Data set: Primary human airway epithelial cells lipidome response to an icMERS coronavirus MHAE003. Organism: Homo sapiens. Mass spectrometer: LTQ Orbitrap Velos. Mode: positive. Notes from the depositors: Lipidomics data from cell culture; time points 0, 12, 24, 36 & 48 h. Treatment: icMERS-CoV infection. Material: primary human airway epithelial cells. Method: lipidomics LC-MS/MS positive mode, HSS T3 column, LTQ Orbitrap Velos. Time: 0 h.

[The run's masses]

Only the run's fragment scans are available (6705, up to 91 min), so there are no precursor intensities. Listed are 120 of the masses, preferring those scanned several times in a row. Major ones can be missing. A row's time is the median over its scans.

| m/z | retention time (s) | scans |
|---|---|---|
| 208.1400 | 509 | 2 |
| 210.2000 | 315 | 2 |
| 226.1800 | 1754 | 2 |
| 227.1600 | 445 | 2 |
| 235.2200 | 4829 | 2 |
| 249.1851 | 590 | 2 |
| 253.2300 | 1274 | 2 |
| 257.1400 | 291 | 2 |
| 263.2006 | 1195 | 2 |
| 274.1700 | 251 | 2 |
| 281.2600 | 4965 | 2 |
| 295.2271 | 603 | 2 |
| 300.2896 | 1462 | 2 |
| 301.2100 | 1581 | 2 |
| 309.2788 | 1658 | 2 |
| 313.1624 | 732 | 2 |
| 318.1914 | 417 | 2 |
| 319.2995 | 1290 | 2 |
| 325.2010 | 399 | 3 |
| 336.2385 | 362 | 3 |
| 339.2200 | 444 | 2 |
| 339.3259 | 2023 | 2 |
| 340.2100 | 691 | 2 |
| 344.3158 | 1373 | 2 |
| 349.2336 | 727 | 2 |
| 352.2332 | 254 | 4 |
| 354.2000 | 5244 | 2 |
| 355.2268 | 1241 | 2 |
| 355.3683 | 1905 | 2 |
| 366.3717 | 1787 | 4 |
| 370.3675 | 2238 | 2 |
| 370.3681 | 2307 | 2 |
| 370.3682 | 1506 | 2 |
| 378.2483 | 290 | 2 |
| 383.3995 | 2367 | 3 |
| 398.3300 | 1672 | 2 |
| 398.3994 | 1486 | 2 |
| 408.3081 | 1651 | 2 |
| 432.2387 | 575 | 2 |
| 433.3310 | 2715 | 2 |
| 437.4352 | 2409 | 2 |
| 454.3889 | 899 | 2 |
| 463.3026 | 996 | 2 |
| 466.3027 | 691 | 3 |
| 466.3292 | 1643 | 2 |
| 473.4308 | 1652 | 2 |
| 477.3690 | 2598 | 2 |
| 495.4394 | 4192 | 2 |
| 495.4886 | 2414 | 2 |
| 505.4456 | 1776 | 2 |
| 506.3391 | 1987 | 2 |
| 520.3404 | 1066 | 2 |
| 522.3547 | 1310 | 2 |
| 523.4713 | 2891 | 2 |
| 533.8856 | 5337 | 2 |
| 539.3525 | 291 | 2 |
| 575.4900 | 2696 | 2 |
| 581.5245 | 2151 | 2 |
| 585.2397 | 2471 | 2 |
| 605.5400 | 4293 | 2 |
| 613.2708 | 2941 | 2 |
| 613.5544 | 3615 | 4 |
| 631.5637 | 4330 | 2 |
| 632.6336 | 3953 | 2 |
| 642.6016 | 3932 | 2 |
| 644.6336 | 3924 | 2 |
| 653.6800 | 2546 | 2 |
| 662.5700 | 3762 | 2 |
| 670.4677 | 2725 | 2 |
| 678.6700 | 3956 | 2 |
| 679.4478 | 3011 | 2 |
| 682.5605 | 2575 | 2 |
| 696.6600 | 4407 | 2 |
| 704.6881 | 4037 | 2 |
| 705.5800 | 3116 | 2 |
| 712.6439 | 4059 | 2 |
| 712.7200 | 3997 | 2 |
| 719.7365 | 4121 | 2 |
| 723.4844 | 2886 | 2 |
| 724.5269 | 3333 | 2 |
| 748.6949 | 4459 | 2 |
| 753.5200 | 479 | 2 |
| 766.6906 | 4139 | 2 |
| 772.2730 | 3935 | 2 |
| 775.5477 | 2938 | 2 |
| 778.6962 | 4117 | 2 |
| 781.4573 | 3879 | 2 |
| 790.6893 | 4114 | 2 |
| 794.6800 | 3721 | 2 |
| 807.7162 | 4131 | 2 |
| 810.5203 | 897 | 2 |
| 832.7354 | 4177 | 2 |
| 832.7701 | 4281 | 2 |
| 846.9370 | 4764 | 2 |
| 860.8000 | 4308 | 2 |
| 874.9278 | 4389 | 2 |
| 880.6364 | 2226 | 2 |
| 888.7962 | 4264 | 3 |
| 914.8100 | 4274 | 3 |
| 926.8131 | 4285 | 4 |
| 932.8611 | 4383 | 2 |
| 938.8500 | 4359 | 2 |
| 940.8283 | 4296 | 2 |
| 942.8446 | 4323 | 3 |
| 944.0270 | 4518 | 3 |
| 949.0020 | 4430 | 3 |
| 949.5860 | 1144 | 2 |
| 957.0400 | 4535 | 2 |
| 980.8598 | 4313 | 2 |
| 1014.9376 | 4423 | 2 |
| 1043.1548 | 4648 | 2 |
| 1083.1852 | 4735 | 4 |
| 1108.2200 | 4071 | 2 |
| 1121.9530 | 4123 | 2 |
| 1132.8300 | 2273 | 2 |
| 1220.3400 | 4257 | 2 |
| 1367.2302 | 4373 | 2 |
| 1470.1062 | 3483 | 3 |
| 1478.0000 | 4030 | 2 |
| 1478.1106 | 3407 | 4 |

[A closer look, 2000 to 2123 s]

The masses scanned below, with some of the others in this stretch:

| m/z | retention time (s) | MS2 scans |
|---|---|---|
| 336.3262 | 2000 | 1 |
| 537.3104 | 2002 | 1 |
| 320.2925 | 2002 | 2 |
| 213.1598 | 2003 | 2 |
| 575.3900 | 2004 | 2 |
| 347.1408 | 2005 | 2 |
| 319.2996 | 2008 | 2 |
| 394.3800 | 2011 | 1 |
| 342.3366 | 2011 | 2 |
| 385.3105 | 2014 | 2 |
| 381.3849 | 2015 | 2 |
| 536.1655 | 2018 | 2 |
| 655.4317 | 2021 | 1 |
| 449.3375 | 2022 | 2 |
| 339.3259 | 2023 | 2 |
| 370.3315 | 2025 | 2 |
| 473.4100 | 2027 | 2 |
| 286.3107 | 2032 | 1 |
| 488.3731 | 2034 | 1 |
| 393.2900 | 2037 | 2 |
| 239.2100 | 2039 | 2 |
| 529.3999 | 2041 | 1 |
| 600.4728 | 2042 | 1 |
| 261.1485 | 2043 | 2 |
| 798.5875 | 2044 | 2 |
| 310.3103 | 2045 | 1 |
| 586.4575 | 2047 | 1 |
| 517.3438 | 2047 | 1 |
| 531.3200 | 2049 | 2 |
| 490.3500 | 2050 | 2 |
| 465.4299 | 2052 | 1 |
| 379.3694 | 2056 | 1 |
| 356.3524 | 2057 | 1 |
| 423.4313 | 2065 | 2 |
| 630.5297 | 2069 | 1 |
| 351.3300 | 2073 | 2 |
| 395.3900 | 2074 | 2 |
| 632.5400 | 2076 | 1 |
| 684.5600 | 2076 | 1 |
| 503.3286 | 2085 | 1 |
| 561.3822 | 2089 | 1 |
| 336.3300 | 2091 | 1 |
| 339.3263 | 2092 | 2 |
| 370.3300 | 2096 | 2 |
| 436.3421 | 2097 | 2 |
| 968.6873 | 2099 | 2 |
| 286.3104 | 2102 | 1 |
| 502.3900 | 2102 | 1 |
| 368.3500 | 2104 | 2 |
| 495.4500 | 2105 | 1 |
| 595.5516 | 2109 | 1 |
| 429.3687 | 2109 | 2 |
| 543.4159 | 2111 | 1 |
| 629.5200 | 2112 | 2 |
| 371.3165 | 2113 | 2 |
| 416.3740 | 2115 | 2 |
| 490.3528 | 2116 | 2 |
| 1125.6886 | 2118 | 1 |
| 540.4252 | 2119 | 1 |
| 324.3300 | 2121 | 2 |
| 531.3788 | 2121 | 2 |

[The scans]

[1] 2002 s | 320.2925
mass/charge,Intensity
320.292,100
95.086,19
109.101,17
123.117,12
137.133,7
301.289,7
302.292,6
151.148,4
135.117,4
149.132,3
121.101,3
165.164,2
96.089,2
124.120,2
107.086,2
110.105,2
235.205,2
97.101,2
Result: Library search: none. Tentative formulas, best first: C21H38NO+, score 0.22. Low-mass fragments fit 165.164 C12H21+, 151.148 C11H19+, 149.132 C11H17+, 137.133 C10H17+, 135.117 C10H15+, 123.117 C9H15+, 121.101 C9H13+, 109.101 C8H13+, 107.086 C8H11+, 97.101 C7H13+, 95.086 C7H11+.

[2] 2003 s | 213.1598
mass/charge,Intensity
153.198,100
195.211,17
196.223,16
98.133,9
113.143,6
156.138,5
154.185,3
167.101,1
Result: Best ion formula, uncertain: C11H21N2O2+. This scan alone may not settle the call. Much of the strong signal is not assigned to this ion.

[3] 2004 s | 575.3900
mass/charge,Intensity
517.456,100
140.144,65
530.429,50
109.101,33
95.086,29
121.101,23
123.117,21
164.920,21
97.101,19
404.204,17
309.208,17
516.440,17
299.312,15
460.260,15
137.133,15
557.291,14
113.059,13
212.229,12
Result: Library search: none. Formula: undetermined. Low-mass fragments fit 140.144 C9H18N+, 137.133 C10H17+, 123.117 C9H15+, 121.101 C9H13+, 109.101 C8H13+, 97.101 C7H13+, 95.086 C7H11+.

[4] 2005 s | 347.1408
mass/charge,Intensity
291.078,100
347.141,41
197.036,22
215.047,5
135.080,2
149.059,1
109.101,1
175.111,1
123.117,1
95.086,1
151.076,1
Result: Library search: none. Tentative formulas, best first: C19H24O4P+, score 0.50; C20H24ClO3+, score 0.16. Losses from the precursor: C4H8 to 291.078.

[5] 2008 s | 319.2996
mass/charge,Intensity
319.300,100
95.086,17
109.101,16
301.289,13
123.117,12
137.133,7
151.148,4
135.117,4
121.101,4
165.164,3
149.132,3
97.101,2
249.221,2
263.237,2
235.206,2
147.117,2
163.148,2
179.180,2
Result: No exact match. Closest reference: FA 18:2 ([M+H-H2O]+ 263.2369), shifted by +56.0626 (+C4H8). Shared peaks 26, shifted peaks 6. That gives C22H39O+. Likely change: C4H8 more (longer chain). The formula is firmer than the structure.
Peak formulas, by exact mass:
95.086: C7H11+
97.101: C7H13+
109.101: C8H13+
121.101: C9H13+
123.117: C9H15+
135.117: C10H15+
137.133: C10H17+
147.117: C11H15+
149.132: C11H17+
151.148: C11H19+
163.148: C12H19+
165.164: C12H21+
179.180: C13H23+
235.206: C16H27O+ (loss of C6H12)
263.237: C18H31O+ (loss of C4H8)
301.289: C22H37+ (loss of H2O)
319.300: precursor

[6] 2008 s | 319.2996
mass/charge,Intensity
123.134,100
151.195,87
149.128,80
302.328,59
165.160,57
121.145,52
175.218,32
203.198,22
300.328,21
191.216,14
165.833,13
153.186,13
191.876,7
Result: Ion formula C22H39O+; adduct and structure open. This scan alone may not settle the call. Much of the strong signal is not assigned to this ion.

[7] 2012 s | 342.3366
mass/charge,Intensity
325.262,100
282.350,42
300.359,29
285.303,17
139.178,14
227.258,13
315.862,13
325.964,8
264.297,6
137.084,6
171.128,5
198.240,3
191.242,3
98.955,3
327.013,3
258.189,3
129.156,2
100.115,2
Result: Ion formula C21H44NO2+; adduct and structure open. This scan alone may not settle the call. Much of the strong signal is not assigned to this ion.

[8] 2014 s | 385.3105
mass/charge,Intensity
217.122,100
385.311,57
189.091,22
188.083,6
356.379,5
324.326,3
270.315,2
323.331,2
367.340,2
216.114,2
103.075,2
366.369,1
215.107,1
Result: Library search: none. Tentative formulas, best first: C26H41O2+, score 0.44.

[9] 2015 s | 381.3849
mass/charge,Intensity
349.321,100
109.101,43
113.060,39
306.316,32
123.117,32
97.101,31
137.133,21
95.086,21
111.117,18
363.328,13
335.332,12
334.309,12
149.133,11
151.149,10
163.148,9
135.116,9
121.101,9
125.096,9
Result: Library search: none. Formula: undetermined. Low-mass fragments fit 163.148 C12H19+, 151.149 C11H19+, 149.133 C11H17+, 137.133 C10H17+, 135.116 C10H15+, 123.117 C9H15+, 121.101 C9H13+, 111.117 C8H15+, 109.101 C8H13+, 97.101 C7H13+, 95.086 C7H11+.

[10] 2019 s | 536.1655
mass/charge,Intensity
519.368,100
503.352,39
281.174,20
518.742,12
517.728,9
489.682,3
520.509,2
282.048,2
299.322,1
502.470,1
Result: Likely siloxane background ion. This scan alone may not settle the call. Estimated probability 0.93.

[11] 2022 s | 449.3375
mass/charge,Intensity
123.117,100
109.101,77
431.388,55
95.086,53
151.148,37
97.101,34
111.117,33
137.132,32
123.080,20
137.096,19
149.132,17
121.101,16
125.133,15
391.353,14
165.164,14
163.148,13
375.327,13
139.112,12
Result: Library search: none. Formula: undetermined. Low-mass fragments fit 165.164 C12H21+, 163.148 C12H19+, 151.148 C11H19+, 149.132 C11H17+, 137.132 C10H17+, 125.133 C9H17+, 123.117 C9H15+, 121.101 C9H13+, 111.117 C8H15+, 109.101 C8H13+, 97.101 C7H13+, 95.086 C7H11+.

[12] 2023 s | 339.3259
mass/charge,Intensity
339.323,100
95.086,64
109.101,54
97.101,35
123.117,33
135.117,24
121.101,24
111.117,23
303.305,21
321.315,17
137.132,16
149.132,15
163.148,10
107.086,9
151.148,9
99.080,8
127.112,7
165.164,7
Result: Ion C22H43O2+, likely [M+H]+ of C22H42O2; structure open. Estimated probability 0.94.
Peak formulas, by exact mass:
95.086: C7H11+
97.101: C7H13+
99.080: C6H11O+
107.086: C8H11+
109.101: C8H13+
111.117: C8H15+
121.101: C9H13+
123.117: C9H15+
127.112: C8H15O+
135.117: C10H15+
137.132: C10H17+
149.132: C11H17+
151.148: C11H19+
163.148: C12H19+
165.164: C12H21+
303.305: C22H39+ (loss of 2 H2O)
321.315: C22H41O+ (loss of H2O)
339.323: precursor

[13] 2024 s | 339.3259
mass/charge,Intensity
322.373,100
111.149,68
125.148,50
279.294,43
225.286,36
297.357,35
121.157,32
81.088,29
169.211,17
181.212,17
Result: Best ion formula, uncertain: C22H43O2+. Much of the strong signal is not assigned to this ion.

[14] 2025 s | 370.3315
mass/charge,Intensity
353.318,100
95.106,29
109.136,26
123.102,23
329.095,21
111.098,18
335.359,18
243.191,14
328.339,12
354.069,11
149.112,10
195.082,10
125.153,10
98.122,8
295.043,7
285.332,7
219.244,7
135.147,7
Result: Ion formula C22H44NO3+; adduct and structure open. This scan alone may not settle the call. Much of the strong signal is not assigned to this ion.

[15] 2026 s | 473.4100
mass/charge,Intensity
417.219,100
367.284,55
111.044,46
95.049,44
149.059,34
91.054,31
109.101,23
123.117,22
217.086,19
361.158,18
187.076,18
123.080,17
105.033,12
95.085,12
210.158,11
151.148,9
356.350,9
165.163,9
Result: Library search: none. Formula: undetermined. Low-mass fragments fit 151.148 C11H19+, 123.117 C9H15+, 109.101 C8H13+, 95.085 C7H11+, 91.054 C7H7+. Possible markers: 91.054 (benzyl or tropylium).

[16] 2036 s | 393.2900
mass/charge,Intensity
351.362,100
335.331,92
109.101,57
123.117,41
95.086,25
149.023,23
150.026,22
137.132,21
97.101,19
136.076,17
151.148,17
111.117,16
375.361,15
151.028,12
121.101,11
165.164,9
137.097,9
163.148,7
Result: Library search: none. Formula: undetermined. Low-mass fragments fit 165.164 C12H21+, 163.148 C12H19+, 151.148 C11H19+, 137.132 C10H17+, 123.117 C9H15+, 121.101 C9H13+, 111.117 C8H15+, 109.101 C8H13+, 97.101 C7H13+, 95.086 C7H11+.

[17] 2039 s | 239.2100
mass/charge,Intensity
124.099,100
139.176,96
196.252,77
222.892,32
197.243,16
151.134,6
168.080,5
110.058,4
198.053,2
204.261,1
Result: Ion formula C14H27N2O+; adduct and structure open. This scan alone may not settle the call. Much of the strong signal is not assigned to this ion.

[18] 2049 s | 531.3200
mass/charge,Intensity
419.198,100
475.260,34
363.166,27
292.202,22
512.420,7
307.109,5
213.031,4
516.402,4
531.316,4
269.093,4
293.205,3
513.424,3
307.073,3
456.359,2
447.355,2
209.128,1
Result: Best ion formula, uncertain: C31H48O5P+. Estimated probability 0.62.
Peak formulas, by exact mass:
213.031: C9H10O4P+
307.109: C16H20O4P+
419.198: C23H32O5P+
475.260: C27H40O5P+ (loss of C4H8)

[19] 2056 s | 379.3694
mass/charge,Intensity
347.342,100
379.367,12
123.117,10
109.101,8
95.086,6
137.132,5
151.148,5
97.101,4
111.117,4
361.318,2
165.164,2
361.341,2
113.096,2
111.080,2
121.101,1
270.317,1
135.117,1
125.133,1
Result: Best ion formula, uncertain: C24H47N2O+. Estimated probability 0.66.
Peak formulas, by exact mass:
95.086: C7H11+
97.101: C7H13+
109.101: C8H13+
111.117: C8H15+
123.117: C9H15+
137.132: C10H17+
151.148: C11H19+
347.342: C23H43N2+ (loss of CH4O)
379.367: precursor

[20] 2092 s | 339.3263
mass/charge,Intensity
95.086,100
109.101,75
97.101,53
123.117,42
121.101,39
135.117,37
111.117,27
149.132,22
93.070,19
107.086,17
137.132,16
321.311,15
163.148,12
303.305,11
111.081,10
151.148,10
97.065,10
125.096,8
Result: Ion formula C22H43O2+; adduct and structure open. Estimated probability 0.98.
Peak formulas, by exact mass:
93.070: C7H9+
95.086: C7H11+
97.065: C6H9O+
97.101: C7H13+
107.086: C8H11+
109.101: C8H13+
111.081: C7H11O+
111.117: C8H15+
121.101: C9H13+
123.117: C9H15+
125.096: C8H13O+
135.117: C10H15+
137.132: C10H17+
149.132: C11H17+
151.148: C11H19+
163.148: C12H19+
303.305: C22H39+ (loss of 2 H2O)

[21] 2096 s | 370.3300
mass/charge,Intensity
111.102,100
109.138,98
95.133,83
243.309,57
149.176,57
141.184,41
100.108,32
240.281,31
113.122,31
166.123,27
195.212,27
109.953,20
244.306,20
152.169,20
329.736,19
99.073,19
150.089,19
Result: Ion formula C22H44NO3+; adduct and structure open. This scan alone may not settle the call. Much of the strong signal is not assigned to this ion.

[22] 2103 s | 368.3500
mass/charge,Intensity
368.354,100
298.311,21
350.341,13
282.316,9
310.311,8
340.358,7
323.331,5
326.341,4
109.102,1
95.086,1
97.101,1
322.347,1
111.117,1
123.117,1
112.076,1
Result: Best ion formula, uncertain: C23H46NO2+. This scan alone may not settle the call. Estimated probability 0.71.
Peak formulas, by exact mass:
95.086: C7H11+
109.102: C8H13+
282.316: C19H40N+ (loss of C4H6O2)
298.311: C19H40NO+ (loss of C4H6O)
310.311: C20H40NO+ (loss of C3H6O)
323.331: C22H43O+ (loss of CH3NO)
326.341: C21H44NO+ (loss of C2H2O)
340.358: C22H46NO+ (loss of CO)
350.341: C23H44NO+ (loss of H2O)
368.354: precursor

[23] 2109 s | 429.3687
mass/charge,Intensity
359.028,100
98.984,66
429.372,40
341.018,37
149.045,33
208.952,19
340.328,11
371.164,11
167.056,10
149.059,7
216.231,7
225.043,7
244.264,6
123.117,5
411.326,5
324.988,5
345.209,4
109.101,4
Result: Likely siloxane background ion. Estimated probability 0.95.

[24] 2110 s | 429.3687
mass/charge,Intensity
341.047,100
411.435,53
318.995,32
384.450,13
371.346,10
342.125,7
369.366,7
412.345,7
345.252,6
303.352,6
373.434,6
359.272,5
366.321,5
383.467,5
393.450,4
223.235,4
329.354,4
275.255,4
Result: Ion formula C27H50NaO2+; adduct and structure open. Another ion of the same compound would help confirm this. Much of the strong signal is not assigned to this ion.

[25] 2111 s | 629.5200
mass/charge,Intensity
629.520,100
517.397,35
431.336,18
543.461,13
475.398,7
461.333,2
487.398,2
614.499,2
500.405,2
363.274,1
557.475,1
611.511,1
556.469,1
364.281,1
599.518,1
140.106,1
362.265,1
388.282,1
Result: Likely inorganic or metal-containing ion. This scan alone may not settle the call. Estimated probability 0.78.

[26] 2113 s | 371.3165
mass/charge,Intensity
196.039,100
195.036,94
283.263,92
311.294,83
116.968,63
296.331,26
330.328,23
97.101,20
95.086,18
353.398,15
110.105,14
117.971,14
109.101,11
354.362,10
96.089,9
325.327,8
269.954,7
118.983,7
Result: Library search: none. Formula: undetermined. Losses from the precursor: C2H4O2 to 311.294. Low-mass fragments fit 109.101 C8H13+, 97.101 C7H13+, 95.086 C7H11+.

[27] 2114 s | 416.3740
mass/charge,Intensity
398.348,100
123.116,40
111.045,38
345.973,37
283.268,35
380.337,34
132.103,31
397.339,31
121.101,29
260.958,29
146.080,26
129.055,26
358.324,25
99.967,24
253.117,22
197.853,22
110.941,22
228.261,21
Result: Best ion formula, uncertain: C24H50NO4+.

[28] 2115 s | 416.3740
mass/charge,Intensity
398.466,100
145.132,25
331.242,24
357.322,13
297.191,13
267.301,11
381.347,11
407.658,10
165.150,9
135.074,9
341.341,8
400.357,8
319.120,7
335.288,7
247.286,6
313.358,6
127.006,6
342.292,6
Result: Best ion formula, uncertain: C24H50NO4+. This scan alone may not settle the call.

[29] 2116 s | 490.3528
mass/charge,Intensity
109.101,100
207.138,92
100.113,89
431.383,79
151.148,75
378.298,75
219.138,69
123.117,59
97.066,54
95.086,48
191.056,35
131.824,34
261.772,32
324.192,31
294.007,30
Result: Best ion formula, uncertain: C29H48NO5+. This scan alone may not settle the call. Estimated probability 0.73.
Peak formulas, by exact mass:
95.086: C7H11+
97.066: C6H9O+
100.113: C6H14N+
109.101: C8H13+
123.117: C9H15+
151.148: C11H19+
207.138: C13H19O2+
219.138: C14H19O2+
378.298: C23H40NO3+

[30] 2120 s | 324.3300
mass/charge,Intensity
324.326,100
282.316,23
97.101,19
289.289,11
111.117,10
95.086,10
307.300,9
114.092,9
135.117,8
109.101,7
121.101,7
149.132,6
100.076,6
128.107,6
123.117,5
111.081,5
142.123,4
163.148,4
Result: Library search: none. Formula: undetermined. Low-mass fragments fit 123.117 C9H15+, 121.101 C9H13+, 111.117 C8H15+, 109.101 C8H13+, 97.101 C7H13+, 95.086 C7H11+.

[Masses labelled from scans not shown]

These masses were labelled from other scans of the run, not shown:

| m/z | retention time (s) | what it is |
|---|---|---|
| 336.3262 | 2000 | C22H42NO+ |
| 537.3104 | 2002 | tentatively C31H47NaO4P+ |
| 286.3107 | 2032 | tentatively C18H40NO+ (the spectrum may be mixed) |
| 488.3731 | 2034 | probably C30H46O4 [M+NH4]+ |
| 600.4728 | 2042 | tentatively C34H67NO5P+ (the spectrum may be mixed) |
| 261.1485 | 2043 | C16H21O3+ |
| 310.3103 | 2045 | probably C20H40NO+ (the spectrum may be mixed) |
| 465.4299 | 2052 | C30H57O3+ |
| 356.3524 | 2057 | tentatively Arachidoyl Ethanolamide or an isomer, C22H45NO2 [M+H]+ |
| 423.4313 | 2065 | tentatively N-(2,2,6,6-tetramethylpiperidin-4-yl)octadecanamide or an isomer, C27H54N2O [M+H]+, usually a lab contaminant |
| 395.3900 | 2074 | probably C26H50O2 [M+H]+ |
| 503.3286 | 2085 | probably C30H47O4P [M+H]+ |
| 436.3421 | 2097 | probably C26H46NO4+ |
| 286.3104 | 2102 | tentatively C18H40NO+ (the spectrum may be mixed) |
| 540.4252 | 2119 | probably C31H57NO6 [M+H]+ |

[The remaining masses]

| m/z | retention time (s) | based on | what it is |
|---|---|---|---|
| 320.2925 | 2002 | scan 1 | unassigned |
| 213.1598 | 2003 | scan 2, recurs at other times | tentatively C11H21N2O2+ (the spectrum may be mixed) (perhaps background, or a peak's tail) |
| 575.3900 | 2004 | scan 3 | unassigned |
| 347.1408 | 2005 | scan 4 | unassigned |
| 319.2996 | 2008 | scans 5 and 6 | C22H39O+ |
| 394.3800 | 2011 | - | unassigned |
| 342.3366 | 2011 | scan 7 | probably C21H44NO2+ (the spectrum may be mixed) |
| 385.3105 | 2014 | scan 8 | unassigned |
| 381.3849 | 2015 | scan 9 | unassigned |
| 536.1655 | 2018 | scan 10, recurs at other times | probably a siloxane background ion (perhaps background, or a peak's tail) |
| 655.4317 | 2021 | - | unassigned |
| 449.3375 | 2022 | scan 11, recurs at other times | unassigned (perhaps background, or a peak's tail) |
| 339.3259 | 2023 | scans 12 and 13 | probably C22H42O2 [M+H]+ |
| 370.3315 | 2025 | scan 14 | probably C22H44NO3+ (the spectrum may be mixed) |
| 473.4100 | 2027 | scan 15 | unassigned |
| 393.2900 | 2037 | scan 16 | unassigned |
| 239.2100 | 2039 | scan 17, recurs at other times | probably C14H27N2O+ (the spectrum may be mixed) (perhaps background, or a peak's tail) |
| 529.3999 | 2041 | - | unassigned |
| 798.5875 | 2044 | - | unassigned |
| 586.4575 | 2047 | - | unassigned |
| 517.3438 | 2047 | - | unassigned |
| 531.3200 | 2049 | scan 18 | tentatively C31H48O5P+ |
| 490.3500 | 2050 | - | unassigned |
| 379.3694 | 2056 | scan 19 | tentatively C24H47N2O+ |
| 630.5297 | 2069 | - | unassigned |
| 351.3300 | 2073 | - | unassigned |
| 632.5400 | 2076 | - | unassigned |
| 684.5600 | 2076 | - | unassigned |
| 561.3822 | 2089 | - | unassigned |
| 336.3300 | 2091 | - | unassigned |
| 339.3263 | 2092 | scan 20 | C22H43O2+ |
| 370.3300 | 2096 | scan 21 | probably C22H44NO3+ (the spectrum may be mixed) |
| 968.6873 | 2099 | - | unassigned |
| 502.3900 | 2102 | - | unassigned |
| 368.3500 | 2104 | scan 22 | tentatively C23H46NO2+ |
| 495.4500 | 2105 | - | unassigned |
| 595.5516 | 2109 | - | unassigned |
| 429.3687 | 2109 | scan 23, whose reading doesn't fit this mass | unassigned |
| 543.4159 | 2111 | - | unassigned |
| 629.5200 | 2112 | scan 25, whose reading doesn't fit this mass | unassigned |
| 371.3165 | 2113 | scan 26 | unassigned |
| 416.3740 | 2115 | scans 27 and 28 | tentatively C24H50NO4+ |
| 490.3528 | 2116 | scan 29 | tentatively C29H48NO5+ |
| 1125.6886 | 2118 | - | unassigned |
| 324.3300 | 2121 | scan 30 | unassigned |
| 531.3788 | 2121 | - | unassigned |